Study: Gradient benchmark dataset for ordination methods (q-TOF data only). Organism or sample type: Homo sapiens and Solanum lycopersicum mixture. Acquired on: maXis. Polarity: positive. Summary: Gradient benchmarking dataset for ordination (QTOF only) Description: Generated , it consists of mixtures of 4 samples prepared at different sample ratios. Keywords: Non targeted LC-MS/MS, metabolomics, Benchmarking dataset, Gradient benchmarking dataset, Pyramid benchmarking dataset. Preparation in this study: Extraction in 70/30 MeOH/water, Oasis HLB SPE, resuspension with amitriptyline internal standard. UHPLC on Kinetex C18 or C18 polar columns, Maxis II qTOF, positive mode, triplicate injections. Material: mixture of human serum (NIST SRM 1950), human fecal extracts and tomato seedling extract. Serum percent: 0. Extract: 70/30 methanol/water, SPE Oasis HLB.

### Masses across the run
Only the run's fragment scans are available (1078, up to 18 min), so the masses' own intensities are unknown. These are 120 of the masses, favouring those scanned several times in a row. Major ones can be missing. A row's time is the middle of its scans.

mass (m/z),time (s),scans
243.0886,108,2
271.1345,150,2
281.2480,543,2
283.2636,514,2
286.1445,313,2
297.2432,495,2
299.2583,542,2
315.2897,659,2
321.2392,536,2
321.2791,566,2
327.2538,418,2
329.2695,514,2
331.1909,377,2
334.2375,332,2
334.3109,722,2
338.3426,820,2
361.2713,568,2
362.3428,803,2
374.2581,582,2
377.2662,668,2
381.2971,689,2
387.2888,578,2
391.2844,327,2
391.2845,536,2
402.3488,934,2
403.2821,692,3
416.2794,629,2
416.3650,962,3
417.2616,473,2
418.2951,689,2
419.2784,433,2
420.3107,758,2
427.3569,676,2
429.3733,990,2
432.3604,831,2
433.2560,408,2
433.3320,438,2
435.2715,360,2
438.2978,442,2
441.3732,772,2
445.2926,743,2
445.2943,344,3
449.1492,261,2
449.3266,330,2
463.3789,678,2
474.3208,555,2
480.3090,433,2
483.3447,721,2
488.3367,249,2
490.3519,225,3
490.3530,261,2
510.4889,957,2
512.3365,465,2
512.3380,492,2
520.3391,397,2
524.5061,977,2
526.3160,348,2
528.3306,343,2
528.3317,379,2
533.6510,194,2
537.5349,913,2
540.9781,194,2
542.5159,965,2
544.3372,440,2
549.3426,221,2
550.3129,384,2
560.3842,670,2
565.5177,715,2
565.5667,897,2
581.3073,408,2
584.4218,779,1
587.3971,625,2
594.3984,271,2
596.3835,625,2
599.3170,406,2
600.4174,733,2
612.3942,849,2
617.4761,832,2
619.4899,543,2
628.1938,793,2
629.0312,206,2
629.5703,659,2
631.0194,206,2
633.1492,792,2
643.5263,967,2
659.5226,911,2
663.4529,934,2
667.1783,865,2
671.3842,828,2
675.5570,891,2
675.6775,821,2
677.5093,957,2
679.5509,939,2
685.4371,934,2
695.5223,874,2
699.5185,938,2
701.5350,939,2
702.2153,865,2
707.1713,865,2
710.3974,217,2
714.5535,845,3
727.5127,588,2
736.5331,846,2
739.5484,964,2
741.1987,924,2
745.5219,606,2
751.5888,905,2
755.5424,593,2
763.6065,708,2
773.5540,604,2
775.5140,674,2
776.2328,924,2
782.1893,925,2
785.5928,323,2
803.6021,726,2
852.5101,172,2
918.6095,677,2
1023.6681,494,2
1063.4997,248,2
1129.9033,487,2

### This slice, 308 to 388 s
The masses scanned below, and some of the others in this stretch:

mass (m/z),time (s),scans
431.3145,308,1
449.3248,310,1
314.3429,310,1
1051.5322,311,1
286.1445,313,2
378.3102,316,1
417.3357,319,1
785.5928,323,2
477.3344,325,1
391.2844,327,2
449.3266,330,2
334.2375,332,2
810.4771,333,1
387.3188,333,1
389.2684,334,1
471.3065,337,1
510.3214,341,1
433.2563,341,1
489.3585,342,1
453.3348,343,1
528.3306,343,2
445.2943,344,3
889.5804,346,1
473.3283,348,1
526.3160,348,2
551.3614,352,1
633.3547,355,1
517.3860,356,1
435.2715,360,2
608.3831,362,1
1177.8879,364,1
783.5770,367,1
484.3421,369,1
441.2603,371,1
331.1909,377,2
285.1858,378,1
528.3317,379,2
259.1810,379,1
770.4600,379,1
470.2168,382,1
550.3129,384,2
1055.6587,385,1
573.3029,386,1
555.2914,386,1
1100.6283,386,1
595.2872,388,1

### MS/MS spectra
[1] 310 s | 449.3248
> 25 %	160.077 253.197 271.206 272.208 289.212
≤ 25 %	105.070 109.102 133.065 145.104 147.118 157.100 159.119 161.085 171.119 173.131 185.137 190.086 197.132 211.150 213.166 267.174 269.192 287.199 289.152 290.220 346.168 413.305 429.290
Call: Tentative composition C27H45O5+. Much of the strong signal is not assigned to this ion.

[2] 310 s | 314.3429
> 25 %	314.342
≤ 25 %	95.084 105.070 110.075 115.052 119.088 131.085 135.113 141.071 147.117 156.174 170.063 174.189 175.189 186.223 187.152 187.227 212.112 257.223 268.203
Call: Tentative composition C20H44NO+. This scan alone may not settle the call.

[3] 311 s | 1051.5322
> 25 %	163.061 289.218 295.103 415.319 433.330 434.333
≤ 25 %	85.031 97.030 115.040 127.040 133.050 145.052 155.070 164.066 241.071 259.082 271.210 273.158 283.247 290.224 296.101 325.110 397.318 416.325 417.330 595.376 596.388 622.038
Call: Ion formula C50H83O23+; adduct and structure open.

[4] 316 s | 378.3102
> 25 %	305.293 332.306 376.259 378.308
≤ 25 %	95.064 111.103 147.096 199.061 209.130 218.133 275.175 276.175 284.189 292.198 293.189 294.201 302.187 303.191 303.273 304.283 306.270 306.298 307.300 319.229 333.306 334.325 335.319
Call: Tentative composition C22H40N3O2+.

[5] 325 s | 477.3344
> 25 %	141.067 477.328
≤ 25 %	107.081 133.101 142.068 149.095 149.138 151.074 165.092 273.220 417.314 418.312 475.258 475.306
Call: Tentative composition C27H45N2O5+. This scan alone may not settle the call.
Peak assignments: 417.314: C25H41N2O3+ (loss of C2H4O2); 165.092: C10H13O2+; 141.067: C6H9N2O2+

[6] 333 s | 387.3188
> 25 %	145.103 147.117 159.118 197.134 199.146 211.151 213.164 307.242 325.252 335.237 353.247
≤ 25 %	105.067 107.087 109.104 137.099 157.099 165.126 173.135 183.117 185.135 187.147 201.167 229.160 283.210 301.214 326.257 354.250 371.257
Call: Small ions: 159.118 C12H15+, 147.117 C11H15+, 107.087 C8H11+.

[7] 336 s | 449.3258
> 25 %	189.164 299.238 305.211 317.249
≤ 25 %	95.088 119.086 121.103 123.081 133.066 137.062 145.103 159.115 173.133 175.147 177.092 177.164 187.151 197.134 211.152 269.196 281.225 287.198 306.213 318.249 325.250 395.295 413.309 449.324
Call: Ion formula C27H45O5+; adduct and structure open. This scan alone may not settle the call.

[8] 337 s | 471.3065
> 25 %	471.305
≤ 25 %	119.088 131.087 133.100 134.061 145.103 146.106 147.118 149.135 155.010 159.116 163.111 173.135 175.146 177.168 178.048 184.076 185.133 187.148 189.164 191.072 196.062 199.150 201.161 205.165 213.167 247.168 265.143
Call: Small ions: 147.118 C11H15+, 145.103 C11H13+, 131.087 C10H11+.

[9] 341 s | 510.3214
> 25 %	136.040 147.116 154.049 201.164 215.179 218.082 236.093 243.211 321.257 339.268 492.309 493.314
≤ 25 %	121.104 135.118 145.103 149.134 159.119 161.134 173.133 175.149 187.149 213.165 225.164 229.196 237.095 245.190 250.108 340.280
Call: Tentative composition C31H44NO5+.
Candidates for C31H45NO6 [M+H-H2O]+, with the chance of each: CC(CCC(=O)Nc1ccc(O)c(C(=O)O)c1)C1CCC2C3CCC4CC(O)CCC4(C)C3CC(O)C12C (in silico) 20%; other 80%
Peak assignments: 340.280: C24H36O+•; 250.108: C13H16NO4+; 245.190: C17H25O+; 243.211: C18H27+; 236.093: C12H14NO4+; 229.196: C17H25+; 225.164: C17H21+; 218.082: C12H12NO3+; 213.165: C16H21+; 201.164: C15H21+; 187.149: C14H19+; 175.149: C13H19+; 173.133: C13H17+; 161.134: C12H17+; 159.119: C12H15+; 149.134: C11H17+; 145.103: C11H13+; 136.040: C7H6NO2+; 135.118: C10H15+

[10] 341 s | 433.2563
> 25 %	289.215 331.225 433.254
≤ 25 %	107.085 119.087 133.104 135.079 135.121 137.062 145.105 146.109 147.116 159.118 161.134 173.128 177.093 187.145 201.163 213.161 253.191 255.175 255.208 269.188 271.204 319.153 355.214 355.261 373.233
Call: Mass differences fit C6H10O5 to 271.204. Small ions: 161.134 C12H17+, 159.118 C12H15+, 119.087 C9H11+.

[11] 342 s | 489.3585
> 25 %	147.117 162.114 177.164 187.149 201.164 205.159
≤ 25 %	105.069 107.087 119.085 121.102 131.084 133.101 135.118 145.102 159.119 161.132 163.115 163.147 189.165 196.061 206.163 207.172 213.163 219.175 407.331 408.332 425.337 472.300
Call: [M+H]+ of C30H48O5; a weak lead is euscaphic acid, CC1CCC2(C(=O)O)CCC3(C)C(=CCC4C5(C)CC(O)C(O)C(C)(C)C5CCC43C)C2C1(C)O or something close to it. Likely class: Prenol lipids.
Candidates for C30H48O5 [M+H]+, with the chance of each: euscaphic acid, CC1CCC2(C(=O)O)CCC3(C)C(=CCC4C5(C)CC(O)C(O)C(C)(C)C5CCC43C)C2C1(C)O 19%; CC1(C)CCC2(C(=O)O)CCC3(C)C(=CCC4C5(C)CC(O)C(O)C(C)(C)C5CCC43C)C2(O)C1 5%; CC1CCC2(C(=O)O)CCC3(C)C(=CCC4C5(C)CC(O)OCC(C)(C)C5CCC43C)C2C1(C)O 4%; CC1C(O)CC2(C(=O)O)CCC3(C)C(=CCC4C5(C)CC(O)C(O)C(C)(C)C5CCC43C)C2C1C 4%; other 68%
Peak assignments: 407.331: C29H43O+; 219.175: C15H23O+; 205.159: C14H21O+; 201.164: C15H21+; 189.165: C14H21+; 187.149: C14H19+; 177.164: C13H21+; 147.117: C11H15+; 145.102: C11H13+; 135.118: C10H15+; 133.101: C10H13+; 121.102: C9H13+; 119.085: C9H11+; 107.087: C8H11+

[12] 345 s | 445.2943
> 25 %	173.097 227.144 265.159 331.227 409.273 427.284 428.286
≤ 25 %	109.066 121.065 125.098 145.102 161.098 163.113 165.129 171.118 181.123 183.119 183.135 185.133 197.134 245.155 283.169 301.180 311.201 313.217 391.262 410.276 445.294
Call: Ion C27H41O5+, likely [M+H]+ of C27H40O5; structure open.
Candidates for C27H40O5 [M+H]+, with the chance of each: CC1CCC2(OC1)OC1CC3C4CCC5=CC(O)C(O)CC5(C)C4CC(=O)C3(C)C1C2C 19%; CC1CCC2(OC1)OC1CC3C4CCC5CC(O)(O)CCC5(C)C4=CC(=O)C3(C)C1C2C 5%; other 76%
Peak assignments: 445.294: C27H41O5+ precursor; 331.227: C21H31O3+; 313.217: C21H29O2+; 311.201: C21H27O2+; 301.180: C19H25O3+; 283.169: C19H23O2+; 245.155: C16H21O2+; 227.144: C16H19O+; 197.134: C15H17+; 185.133: C14H17+; 183.119: C14H15+; 181.123: C11H17O2+; 173.097: C12H13O+; 171.118: C13H15+; 165.129: C11H17O+; 163.113: C11H15O+; 161.098: C11H13O+; 145.102: C11H13+; 125.098: C8H13O+; 121.065: C8H9O+; 109.066: C7H9O+

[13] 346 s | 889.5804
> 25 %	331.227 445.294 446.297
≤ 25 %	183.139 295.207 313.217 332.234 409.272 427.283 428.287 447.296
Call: Elutes with scan 12, and the two masses fit one molecule, C27H40O5, as [M+H]+ there and [2M+H]+ here. So this ion is probably C54H81O10+.
Peak assignments: 445.294: C34H37+; 331.227: C21H31O3+; 295.207: C21H27O+

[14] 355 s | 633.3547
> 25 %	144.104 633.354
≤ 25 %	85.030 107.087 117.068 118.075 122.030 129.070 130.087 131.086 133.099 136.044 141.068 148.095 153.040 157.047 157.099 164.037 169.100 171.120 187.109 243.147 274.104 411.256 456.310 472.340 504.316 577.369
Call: Mass differences fit C5H7NO3 to 504.316. Small ions: 144.104 C7H14NO2+, 131.086 C10H11+, 107.087 C8H11+, 85.030 C4H5O2+.

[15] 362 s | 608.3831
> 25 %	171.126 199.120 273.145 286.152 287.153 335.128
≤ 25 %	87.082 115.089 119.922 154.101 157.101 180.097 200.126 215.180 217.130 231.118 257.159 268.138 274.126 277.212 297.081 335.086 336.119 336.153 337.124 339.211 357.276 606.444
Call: Small ions: 157.101 C12H13+, 87.082 C5H11O+.

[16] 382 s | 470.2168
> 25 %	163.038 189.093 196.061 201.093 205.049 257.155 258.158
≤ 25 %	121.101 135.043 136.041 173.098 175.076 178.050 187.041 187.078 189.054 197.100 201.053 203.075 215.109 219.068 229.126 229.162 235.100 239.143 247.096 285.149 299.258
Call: Small ions: 121.101 C9H13+.

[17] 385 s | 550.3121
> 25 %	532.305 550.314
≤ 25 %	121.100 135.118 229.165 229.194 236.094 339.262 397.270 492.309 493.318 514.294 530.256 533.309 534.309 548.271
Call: Ion C31H45NNaO6+, likely [M+Na]+ of C31H45NO6; structure open.
Candidates for C31H45NO6 [M+Na]+, with the chance of each: CC(CCC(=O)Nc1ccc(O)c(C(=O)O)c1)C1CCC2C3CCC4CC(O)CCC4(C)C3CC(O)C12C (in silico) 14%; other 86%
Peak assignments: 550.314: C31H45NNaO6+ precursor; 532.305: C31H43NNaO5+ (loss of H2O); 492.309: C29H43NNaO4+ (loss of C2H2O2); 236.094: C12H14NO4+

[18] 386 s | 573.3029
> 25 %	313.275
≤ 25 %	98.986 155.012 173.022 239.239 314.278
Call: Probably LPI 16:0, C25H49O12P, as [M+H]+.
Peak assignments: 313.275: C19H37O3+; 239.239: C16H31O+; 155.012: C3H8O5P+; 98.986: H4O4P+

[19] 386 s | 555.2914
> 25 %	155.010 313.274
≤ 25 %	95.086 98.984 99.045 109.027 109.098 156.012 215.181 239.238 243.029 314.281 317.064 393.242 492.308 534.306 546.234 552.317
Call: Comes out with scan 18, and together they fit one molecule, C25H49O12P, as [M+H]+ there and [M+H-H2O]+ here. Probably LPI 16:0, C25H49O12P, as [M+H-H2O]+.
Peak assignments: 393.242: C19H38O6P+; 313.274: C19H37O3+; 239.238: C16H31O+; 215.181: C16H23+; 155.010: C3H8O5P+; 98.984: H4O4P+; 95.086: C7H11+

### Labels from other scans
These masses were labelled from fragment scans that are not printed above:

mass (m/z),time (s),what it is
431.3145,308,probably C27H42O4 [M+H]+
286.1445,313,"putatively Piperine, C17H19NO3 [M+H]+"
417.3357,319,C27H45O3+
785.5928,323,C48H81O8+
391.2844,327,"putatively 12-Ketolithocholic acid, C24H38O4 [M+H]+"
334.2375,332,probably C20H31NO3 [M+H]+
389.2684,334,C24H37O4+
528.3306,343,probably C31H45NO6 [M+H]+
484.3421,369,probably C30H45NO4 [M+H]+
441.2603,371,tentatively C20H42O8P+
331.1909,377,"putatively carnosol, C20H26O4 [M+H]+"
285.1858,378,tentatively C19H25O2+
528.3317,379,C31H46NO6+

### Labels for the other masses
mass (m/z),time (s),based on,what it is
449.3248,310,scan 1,tentatively C27H45O5+ (the spectrum may be mixed)
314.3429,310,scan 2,tentatively C20H44NO+
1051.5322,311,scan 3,probably C50H83O23+
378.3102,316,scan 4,tentatively C22H40N3O2+
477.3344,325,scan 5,tentatively C27H45N2O5+
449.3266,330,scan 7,probably C27H45O5+
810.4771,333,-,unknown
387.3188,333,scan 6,unknown
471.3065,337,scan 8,unknown
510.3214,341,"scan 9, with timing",probably [M+H-H2O]+ of the molecule that gives 528.3306 (C31H45NO6)
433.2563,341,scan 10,unknown
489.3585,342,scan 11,"tentatively euscaphic acid or an isomer, C30H48O5 [M+H]+"
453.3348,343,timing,probably [M+H-2H2O]+ of the molecule that gives 489.3585 (tentatively euscaphic acid or an isomer)
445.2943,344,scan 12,probably C27H40O5 [M+H]+
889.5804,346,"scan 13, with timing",probably [2M+H]+ of the molecule that gives 445.2943 (C27H40O5)
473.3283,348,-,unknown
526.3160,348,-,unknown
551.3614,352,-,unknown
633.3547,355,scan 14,unknown
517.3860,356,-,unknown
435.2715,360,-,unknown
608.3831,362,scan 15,unknown
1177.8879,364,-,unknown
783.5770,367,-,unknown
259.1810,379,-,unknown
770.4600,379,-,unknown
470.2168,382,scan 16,unknown
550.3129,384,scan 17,probably C31H45NO6 [M+Na]+
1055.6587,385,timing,probably [2M+H]+ of the molecule that gives 550.3129 (C31H45NO6)
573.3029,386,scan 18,"likely LPI 16:0, C25H49O12P [M+H]+"
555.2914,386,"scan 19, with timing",probably [M+H-H2O]+ of the molecule that gives 573.3029 (likely LPI 16:0)
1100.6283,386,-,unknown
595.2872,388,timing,probably [M+Na]+ of the molecule that gives 573.3029 (likely LPI 16:0)

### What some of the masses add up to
- At 342 s, 2 masses probably come from one molecule, tentatively euscaphic acid or an isomer (C30H48O5): 489.3585 [M+H]+ and 453.3348 [M+H-2H2O]+.
- At 343 s, 2 masses probably come from one molecule, C31H45NO6: 528.3306 [M+H]+ and 510.3214 [M+H-H2O]+.
- At 344 s, 2 masses probably come from one molecule, C27H40O5: 445.2943 [M+H]+ and 889.5804 [2M+H]+.
- At 384 s, 2 masses probably come from one molecule, C31H45NO6: 550.3129 [M+Na]+ and 1055.6587 [2M+H]+.
- At 386 s, 3 masses probably come from one molecule, likely LPI 16:0 (C25H49O12P): 573.3029 [M+H]+, 595.2872 [M+Na]+ and 555.2914 [M+H-H2O]+.